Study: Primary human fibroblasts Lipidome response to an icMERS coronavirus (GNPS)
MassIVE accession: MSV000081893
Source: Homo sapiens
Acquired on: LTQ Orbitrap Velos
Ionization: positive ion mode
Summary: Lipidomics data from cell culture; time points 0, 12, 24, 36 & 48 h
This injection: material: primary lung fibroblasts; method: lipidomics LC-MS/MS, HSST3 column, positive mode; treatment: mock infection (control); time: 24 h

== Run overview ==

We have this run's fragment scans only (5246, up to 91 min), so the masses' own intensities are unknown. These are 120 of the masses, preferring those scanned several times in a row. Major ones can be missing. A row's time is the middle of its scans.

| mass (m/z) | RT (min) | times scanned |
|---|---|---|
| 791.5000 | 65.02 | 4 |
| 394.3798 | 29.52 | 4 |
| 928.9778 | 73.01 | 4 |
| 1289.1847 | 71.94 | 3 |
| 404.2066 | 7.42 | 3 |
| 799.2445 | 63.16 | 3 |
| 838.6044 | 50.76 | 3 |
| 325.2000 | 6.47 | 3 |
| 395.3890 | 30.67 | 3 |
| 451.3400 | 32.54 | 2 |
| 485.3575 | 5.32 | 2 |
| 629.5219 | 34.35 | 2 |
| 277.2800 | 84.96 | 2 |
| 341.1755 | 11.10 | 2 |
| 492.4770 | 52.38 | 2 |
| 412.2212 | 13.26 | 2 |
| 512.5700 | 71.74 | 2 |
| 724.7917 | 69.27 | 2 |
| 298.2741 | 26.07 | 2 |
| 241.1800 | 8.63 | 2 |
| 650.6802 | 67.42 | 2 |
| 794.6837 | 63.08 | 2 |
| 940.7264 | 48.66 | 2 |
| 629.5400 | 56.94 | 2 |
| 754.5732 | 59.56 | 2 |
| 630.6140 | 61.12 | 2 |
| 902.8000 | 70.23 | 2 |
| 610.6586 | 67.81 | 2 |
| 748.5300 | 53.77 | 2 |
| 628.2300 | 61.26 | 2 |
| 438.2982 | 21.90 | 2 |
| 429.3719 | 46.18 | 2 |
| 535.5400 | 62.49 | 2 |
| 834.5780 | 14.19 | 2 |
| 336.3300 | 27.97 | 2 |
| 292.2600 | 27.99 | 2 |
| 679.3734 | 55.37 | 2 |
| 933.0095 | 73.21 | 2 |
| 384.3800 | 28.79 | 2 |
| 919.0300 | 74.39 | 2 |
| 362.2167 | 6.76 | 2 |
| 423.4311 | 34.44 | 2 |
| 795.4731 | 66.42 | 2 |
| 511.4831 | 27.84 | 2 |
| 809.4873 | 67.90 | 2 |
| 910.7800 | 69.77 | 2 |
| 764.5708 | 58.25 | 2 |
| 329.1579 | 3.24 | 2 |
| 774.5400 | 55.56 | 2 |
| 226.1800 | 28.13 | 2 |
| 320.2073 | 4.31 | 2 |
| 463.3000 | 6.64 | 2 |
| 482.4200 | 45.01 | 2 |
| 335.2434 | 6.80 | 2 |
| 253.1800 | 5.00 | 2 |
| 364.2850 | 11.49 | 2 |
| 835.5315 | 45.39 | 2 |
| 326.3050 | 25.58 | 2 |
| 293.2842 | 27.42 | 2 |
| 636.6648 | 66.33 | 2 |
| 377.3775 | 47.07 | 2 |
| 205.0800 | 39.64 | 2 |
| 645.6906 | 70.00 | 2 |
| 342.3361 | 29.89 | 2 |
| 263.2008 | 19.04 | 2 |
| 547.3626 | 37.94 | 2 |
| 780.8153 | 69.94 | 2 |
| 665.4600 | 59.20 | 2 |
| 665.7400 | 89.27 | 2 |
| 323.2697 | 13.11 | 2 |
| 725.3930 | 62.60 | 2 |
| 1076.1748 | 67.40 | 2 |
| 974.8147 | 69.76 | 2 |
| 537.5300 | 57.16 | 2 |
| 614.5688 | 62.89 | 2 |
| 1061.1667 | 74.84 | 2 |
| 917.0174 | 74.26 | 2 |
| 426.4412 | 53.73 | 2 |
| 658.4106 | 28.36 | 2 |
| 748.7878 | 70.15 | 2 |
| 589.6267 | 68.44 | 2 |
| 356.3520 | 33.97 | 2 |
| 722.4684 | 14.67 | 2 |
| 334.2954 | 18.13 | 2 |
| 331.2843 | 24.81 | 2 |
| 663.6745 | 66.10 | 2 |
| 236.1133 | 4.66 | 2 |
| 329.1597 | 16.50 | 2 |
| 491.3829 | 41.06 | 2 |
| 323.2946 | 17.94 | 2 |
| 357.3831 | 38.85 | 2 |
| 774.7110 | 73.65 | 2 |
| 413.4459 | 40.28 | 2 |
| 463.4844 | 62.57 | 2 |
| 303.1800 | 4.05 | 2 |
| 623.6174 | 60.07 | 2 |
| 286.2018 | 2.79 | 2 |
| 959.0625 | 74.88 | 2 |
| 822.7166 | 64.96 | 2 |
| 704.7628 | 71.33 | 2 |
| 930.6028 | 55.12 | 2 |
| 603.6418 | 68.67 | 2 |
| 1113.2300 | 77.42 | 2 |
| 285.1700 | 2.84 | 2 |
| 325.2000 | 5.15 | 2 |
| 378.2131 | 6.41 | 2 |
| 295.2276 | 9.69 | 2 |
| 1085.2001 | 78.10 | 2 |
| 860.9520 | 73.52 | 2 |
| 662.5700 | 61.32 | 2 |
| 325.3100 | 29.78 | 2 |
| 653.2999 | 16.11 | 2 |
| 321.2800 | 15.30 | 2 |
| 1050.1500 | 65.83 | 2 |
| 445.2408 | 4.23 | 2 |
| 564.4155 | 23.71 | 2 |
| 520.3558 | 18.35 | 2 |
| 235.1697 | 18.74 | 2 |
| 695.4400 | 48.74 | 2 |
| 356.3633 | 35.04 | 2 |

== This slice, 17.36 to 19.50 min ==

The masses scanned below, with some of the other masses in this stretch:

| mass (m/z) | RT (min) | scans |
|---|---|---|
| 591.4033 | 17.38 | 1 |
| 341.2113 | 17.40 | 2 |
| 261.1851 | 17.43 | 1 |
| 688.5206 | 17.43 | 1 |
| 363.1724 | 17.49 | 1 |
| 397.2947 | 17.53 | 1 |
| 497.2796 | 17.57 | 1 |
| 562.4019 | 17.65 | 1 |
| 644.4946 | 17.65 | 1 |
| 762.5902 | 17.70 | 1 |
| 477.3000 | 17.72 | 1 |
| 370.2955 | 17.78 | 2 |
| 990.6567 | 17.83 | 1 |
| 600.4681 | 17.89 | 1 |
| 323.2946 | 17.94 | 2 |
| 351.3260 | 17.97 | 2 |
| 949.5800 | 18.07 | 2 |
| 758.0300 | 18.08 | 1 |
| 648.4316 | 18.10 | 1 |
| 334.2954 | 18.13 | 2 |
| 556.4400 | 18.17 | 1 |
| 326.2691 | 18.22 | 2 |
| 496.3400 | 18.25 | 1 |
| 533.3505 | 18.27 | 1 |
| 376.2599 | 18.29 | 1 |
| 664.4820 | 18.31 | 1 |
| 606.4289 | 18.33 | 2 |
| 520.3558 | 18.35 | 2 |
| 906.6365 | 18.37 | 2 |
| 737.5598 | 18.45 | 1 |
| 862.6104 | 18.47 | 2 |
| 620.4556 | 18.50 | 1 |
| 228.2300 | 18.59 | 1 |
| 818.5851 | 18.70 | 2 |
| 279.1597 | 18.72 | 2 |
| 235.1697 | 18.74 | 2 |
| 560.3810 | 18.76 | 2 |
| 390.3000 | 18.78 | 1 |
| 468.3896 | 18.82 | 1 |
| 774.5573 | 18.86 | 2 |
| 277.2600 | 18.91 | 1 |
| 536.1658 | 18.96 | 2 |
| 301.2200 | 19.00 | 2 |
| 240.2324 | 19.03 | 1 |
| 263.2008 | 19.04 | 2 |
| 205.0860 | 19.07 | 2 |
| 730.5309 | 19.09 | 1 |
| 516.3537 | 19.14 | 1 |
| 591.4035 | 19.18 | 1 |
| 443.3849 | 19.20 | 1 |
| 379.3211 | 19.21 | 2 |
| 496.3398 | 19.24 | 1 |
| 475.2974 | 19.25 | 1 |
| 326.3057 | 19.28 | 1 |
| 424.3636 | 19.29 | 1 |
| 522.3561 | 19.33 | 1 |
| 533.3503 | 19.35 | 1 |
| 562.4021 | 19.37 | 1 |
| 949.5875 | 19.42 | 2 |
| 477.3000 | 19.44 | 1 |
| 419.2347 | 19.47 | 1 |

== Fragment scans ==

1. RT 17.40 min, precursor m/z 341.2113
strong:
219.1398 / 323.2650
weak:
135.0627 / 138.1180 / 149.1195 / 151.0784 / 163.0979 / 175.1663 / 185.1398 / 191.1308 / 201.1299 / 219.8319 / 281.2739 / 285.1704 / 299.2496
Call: The ion is C22H29O3+. This scan alone may not settle the call. Much of the strong signal is not assigned to this ion.

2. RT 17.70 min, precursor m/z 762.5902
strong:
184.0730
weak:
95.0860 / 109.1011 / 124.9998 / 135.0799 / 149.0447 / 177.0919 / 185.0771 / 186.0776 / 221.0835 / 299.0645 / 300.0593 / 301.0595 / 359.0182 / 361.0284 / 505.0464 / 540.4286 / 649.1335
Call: By mass alone: 109.1011 C8H13+, 95.0860 C7H11+.

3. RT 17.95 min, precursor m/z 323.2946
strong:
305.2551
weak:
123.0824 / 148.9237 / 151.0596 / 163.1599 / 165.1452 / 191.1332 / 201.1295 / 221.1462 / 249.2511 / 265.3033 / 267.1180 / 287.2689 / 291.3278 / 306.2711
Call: Tentative composition C21H39O2+. This scan alone may not settle the call. Much of the strong signal is not assigned to this ion.

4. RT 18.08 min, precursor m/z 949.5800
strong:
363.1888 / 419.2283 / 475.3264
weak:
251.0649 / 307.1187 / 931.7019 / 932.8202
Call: Tentative composition C56H87O8P2+. This scan alone may not settle the call.

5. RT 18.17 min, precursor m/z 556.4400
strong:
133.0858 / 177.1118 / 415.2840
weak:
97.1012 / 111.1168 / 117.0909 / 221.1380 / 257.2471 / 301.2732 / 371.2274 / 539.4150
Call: The ion is C28H62NO9+.
Peaks: 539.4150 = C28H59O9+ (NH3 lost); 371.2274 = C16H35O9+; 301.2732 = C18H37O3+; 257.2471 = C16H33O2+; 221.1380 = C10H21O5+; 177.1118 = C8H17O4+; 133.0858 = C6H13O3+; 117.0909 = C6H13O2+; 111.1168 = C8H15+; 97.1012 = C7H13+

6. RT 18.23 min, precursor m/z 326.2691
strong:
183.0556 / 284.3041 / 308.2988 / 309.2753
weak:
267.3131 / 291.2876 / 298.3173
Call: The ion is C19H36NO3+. This scan alone may not settle the call. Much of the strong signal is not assigned to this ion.

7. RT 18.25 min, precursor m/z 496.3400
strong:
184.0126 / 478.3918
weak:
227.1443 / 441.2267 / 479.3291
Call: Tentative composition C24H51NO7P+. Much of the strong signal is not assigned to this ion.

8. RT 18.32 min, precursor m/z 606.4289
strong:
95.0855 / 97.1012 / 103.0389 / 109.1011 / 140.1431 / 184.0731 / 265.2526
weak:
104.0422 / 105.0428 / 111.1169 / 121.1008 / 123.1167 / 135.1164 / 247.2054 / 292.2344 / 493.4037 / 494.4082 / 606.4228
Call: By mass alone: 140.1431 C9H18N+, 123.1167 C9H15+, 111.1169 C8H15+, 109.1011 C8H13+, 103.0389 C4H7O3+, 97.1012 C7H13+, 95.0855 C7H11+.

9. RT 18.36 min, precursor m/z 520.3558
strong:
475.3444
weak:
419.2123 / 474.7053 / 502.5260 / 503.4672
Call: Tentative composition C30H51NO4P+. This scan alone may not settle the call. Much of the strong signal is not assigned to this ion.

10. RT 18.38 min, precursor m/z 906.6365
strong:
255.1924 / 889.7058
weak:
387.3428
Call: Tentative composition C44H92NO17+. This scan alone may not settle the call. Much of the strong signal is not assigned to this ion.

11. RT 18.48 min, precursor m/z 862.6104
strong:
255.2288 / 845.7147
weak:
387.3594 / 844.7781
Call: Tentative composition C42H88NO16+. This scan alone may not settle the call. Much of the strong signal is not assigned to this ion.

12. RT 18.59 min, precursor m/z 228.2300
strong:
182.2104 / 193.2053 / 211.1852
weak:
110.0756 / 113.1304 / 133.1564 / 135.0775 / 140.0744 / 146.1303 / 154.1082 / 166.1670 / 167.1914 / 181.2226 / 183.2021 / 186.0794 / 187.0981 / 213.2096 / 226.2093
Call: Tentative composition C14H30NO+. This scan alone may not settle the call.

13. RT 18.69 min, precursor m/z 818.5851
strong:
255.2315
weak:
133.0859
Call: Tentatively CCCCCCCCCCCCCC(=O)OCCOCCOCCOCCOCCOCCOCCOCCOCCOCCOCCOCCOCCO or a related isomer (C40H80O15, [M+NH4]+).
Chance of each structure for C40H80O15 [M+NH4]+: CCCCCCCCCCCCCC(=O)OCCOCCOCCOCCOCCOCCOCCOCCOCCOCCOCCOCCOCCO (0.48); none of these (0.52)
Peaks: 255.2315 = C16H31O2+; 133.0859 = C6H13O3+

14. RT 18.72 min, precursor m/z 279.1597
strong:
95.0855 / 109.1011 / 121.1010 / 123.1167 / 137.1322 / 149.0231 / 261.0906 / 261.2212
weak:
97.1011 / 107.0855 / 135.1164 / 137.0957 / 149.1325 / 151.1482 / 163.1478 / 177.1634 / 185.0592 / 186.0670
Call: Ion C16H23O4+, likely [M+H]+ of C16H22O4; structure open.
Chance of each structure for C16H22O4 [M+H]+: Dibutyl phthalate, CCCCOC(=O)c1ccccc1C(=O)OCCCC (0.20); Diisobutyl phthalate, CC(C)COC(=O)c1ccccc1C(=O)OCC(C)C (0.11); MEHP, CCCCC(CC)COC(=O)c1ccccc1C(=O)O (0.06); Octyl hydrogen phthalate, CCCCCCCCOC(=O)c1ccccc1C(=O)O (0.04); none of these (0.59)
Peaks: 177.1634 = C13H21+; 163.1478 = C12H19+; 151.1482 = C11H19+; 149.1325 = C11H17+; 149.0231 = C8H5O3+; 137.1322 = C10H17+; 137.0957 = C9H13O+; 135.1164 = C10H15+; 123.1167 = C9H15+; 121.1010 = C9H13+; 109.1011 = C8H13+; 107.0855 = C8H11+; 97.1011 = C7H13+; 95.0855 = C7H11+

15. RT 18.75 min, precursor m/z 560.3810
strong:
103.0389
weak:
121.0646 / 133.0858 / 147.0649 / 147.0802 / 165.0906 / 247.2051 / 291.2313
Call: Tentatively CCCCCCCCCc1ccc(OCCOCCOCCOCCOCCOCCOCC(=O)O)cc1 or a related isomer (C29H50O9, [M+NH4]+).
Chance of each structure for C29H50O9 [M+NH4]+: CCCCCCCCCc1ccc(OCCOCCOCCOCCOCCOCCOCC(=O)O)cc1 (0.13); CCC(C)CCC(CC)c1ccc(OCCOCCOCCOCCOCCOCCOCC(=O)O)cc1 (0.06); none of these (0.81)
Peaks: 291.2313 = C19H31O2+; 247.2051 = C17H27O+; 165.0906 = C10H13O2+; 147.0802 = C10H11O+; 147.0649 = C6H11O4+; 133.0858 = C6H13O3+; 121.0646 = C8H9O+; 103.0389 = C4H7O3+

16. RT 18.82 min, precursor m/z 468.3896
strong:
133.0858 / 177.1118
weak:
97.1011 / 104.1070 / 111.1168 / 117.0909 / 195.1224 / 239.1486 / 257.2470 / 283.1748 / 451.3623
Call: Tentatively Hexaethylene glycol monododecyl ether, CCCCCCCCCCCCOCCOCCOCCOCCOCCOCCO or a related isomer (C24H50O7, [M+NH4]+).
Chance of each structure for C24H50O7 [M+NH4]+: Hexaethylene glycol monododecyl ether, CCCCCCCCCCCCOCCOCCOCCOCCOCCOCCO (0.43); none of these (0.57)
Peaks: 451.3623 = C24H51O7+ (NH3 lost); 283.1748 = C12H27O7+; 257.2470 = C16H33O2+; 239.1486 = C10H23O6+; 195.1224 = C8H19O5+; 117.0909 = C6H13O2+; 111.1168 = C8H15+; 97.1011 = C7H13+

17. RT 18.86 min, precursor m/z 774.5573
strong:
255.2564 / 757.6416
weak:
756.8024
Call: The ion is C38H80NO14+. This scan alone may not settle the call. Much of the strong signal is not assigned to this ion.

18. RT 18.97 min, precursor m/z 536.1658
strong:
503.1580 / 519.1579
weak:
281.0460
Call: Reads as siloxane background ion. This scan alone may not settle the call.

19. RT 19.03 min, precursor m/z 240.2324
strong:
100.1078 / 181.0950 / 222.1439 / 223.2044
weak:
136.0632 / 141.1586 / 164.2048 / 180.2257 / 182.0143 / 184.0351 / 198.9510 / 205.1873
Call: The ion is C15H30NO+. This scan alone may not settle the call. Much of the strong signal is not assigned to this ion.

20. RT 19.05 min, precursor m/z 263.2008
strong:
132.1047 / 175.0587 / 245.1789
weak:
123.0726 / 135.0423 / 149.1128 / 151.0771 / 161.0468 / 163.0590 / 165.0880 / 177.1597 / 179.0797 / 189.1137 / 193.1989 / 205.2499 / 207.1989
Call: The ion is C17H27O2+. This scan alone may not settle the call. Much of the strong signal is not assigned to this ion.

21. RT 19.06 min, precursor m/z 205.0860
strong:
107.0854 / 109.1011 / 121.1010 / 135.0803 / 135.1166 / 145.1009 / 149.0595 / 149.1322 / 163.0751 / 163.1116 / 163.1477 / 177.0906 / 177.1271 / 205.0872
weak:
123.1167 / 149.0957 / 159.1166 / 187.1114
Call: The ion is C12H13O3+.

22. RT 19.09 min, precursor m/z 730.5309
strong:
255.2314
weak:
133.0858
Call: Tentatively CCCCCCCCCCCCCC(=O)OCCOCCOCCOCCOCCOCCOCCOCCOCCOCCOCCO or a related isomer (C36H72O13, [M+NH4]+).
Chance of each structure for C36H72O13 [M+NH4]+: CCCCCCCCCCCCCC(=O)OCCOCCOCCOCCOCCOCCOCCOCCOCCOCCOCCO (0.44); none of these (0.56)
Peaks: 255.2314 = C16H31O2+; 133.0858 = C6H13O3+

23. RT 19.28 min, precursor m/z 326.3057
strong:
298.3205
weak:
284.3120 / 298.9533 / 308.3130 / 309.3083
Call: Tentative composition C20H40NO2+. Much of the strong signal is not assigned to this ion.

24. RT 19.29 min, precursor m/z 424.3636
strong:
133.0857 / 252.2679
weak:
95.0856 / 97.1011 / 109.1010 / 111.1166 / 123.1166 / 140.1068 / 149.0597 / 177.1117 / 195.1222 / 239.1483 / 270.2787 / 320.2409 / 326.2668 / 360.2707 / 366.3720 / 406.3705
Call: Likely Laureth-5, CCCCCCCCCCCCOCCOCCOCCOCCOCCO or a close isomer (C22H46O6, [M+NH4]+).
Chance of each structure for C22H46O6 [M+NH4]+: Laureth-5, CCCCCCCCCCCCOCCOCCOCCOCCOCCO (0.45); none of these (0.55)
Peaks: 326.2668 = C19H36NO3+; 239.1483 = C10H23O6+; 195.1222 = C8H19O5+; 123.1166 = C9H15+; 111.1166 = C8H15+; 109.1010 = C8H13+; 97.1011 = C7H13+; 95.0856 = C7H11+

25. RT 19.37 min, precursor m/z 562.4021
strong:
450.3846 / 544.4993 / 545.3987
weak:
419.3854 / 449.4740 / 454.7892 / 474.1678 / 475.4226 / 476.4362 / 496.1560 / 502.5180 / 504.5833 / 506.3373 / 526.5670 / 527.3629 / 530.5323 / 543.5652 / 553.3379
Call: Precursor loses H2O + NH3 to 527.3629, C4H8 to 506.3373.

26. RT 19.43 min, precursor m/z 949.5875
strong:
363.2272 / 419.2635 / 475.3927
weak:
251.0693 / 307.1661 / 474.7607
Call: Tentative composition C56H87O8P2+. This scan alone may not settle the call.
Chance of each structure for C28H43O4P [2M+H]+: bis(2,4-ditert-butylphenyl) hydrogen phosphate, CC(C)(C)c1ccc(OP(=O)(O)Oc2ccc(C(C)(C)C)cc2C(C)(C)C)c(C(C)(C)C)c1 (0.29); bis(2,6-ditert-butylphenyl) hydrogen phosphate, CC(C)(C)c1cccc(C(C)(C)C)c1OP(=O)(O)Oc1c(C(C)(C)C)cccc1C(C)(C)C (0.03); none of these (0.68)
Peaks: 363.2272 = C18H36O5P+; 307.1661 = C14H28O5P+

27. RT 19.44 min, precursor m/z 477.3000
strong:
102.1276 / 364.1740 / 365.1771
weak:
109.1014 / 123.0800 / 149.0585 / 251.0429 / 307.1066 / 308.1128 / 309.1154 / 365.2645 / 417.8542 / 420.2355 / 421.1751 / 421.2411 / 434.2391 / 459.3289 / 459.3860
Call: Precursor loses C4H8 to 421.2411. By mass alone: 109.1014 C8H13+, 102.1276 C6H16N+.

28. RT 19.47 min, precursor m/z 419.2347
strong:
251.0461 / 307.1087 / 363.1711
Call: Tentatively CC(C)(C)c1ccc(OP(=O)(O)Oc2ccccc2C(C)(C)C)c(C(C)(C)C)c1 or a related isomer (C24H35O4P, [M+H]+). Class: Organic phosphoric acids and derivatives.
Chance of each structure for C24H35O4P [M+H]+: CC(C)(C)c1ccc(OP(=O)(O)Oc2ccccc2C(C)(C)C)c(C(C)(C)C)c1 (0.13); CC(C)(C)c1ccc(OP(=O)(O)Oc2ccc(C(C)(C)C)cc2C(C)(C)C)cc1 (in silico) (0.05); none of these (0.82)
Peaks: 363.1711 = C20H28O4P+ (C4H8 lost); 307.1087 = C16H20O4P+; 251.0461 = C12H12O4P+

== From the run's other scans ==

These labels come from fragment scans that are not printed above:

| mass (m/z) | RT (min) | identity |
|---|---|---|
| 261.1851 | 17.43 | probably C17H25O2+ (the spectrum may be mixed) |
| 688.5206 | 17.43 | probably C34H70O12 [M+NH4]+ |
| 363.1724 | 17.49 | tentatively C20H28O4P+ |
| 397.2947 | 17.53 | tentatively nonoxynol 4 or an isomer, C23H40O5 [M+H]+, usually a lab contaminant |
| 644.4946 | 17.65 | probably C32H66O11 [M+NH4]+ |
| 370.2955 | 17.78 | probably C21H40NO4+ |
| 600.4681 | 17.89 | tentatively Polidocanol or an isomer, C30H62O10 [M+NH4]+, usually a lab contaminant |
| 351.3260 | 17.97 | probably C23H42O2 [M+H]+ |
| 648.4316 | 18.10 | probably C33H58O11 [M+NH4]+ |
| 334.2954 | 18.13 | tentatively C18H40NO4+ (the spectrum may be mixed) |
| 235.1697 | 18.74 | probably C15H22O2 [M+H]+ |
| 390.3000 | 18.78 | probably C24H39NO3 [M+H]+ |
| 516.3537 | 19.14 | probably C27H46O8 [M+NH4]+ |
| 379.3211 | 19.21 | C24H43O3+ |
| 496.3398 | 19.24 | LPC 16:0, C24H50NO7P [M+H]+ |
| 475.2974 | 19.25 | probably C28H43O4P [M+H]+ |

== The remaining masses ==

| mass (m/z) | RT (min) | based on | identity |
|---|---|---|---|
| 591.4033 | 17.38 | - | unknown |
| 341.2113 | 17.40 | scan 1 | probably C22H29O3+ (the spectrum may be mixed) |
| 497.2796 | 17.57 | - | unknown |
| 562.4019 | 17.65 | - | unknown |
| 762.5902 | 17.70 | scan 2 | unknown |
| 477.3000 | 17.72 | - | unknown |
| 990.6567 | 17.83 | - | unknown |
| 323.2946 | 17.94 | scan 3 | tentatively C21H39O2+ (the spectrum may be mixed) |
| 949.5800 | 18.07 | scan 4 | tentatively C56H87O8P2+ |
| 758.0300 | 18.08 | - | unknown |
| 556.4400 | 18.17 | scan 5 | C28H62NO9+ |
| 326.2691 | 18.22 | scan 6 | probably C19H36NO3+ (the spectrum may be mixed) |
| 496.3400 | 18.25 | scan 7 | tentatively C24H51NO7P+ (the spectrum may be mixed) |
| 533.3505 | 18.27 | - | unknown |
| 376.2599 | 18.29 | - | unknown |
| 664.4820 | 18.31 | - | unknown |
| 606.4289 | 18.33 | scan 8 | unknown |
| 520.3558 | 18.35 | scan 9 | tentatively C30H51NO4P+ (the spectrum may be mixed) |
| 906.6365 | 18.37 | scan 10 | tentatively C44H92NO17+ (the spectrum may be mixed) |
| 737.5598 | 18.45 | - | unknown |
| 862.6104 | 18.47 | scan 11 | tentatively C42H88NO16+ (the spectrum may be mixed) |
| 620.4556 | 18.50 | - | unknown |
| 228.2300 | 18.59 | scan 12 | tentatively C14H30NO+ |
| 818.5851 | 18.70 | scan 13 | tentatively CCCCCCCCCCCCCC(=O)OCCOCCOCCOCCOCCOCCOCCOCCOCCOCCOCCOCCOCCO or an isomer, C40H80O15 [M+NH4]+, usually a lab contaminant |
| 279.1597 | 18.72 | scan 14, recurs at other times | probably C16H22O4 [M+H]+ (perhaps background, or a peak's tail) |
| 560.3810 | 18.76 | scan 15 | tentatively CCCCCCCCCc1ccc(OCCOCCOCCOCCOCCOCCOCC(=O)O)cc1 or an isomer, C29H50O9 [M+NH4]+, usually a lab contaminant |
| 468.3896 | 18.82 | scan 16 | tentatively Hexaethylene glycol monododecyl ether or an isomer, C24H50O7 [M+NH4]+, usually a lab contaminant |
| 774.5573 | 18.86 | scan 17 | probably C38H80NO14+ (the spectrum may be mixed) |
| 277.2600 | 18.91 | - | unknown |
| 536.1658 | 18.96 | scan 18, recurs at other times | probably a siloxane background ion (perhaps background, or a peak's tail) |
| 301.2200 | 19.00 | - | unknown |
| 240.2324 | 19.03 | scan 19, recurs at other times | probably C15H30NO+ (the spectrum may be mixed) (perhaps background, or a peak's tail) |
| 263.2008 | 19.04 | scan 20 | probably C17H27O2+ (the spectrum may be mixed) |
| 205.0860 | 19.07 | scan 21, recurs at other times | probably C12H13O3+ (perhaps background, or a peak's tail) |
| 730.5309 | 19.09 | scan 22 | tentatively CCCCCCCCCCCCCC(=O)OCCOCCOCCOCCOCCOCCOCCOCCOCCOCCOCCO or an isomer, C36H72O13 [M+NH4]+, usually a lab contaminant |
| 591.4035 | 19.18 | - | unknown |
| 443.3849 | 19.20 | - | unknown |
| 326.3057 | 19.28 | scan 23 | tentatively C20H40NO2+ (the spectrum may be mixed) |
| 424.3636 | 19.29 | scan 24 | likely Laureth-5 or an isomer, C22H46O6 [M+NH4]+, usually a lab contaminant |
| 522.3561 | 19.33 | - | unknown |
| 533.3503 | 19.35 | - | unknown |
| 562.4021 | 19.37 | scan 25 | unknown |
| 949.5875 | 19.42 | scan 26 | tentatively C56H87O8P2+ |
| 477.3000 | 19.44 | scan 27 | unknown |
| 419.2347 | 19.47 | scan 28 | tentatively CC(C)(C)c1ccc(OP(=O)(O)Oc2ccccc2C(C)(C)C)c(C(C)(C)C)c1 or an isomer, C24H35O4P [M+H]+, usually a lab contaminant |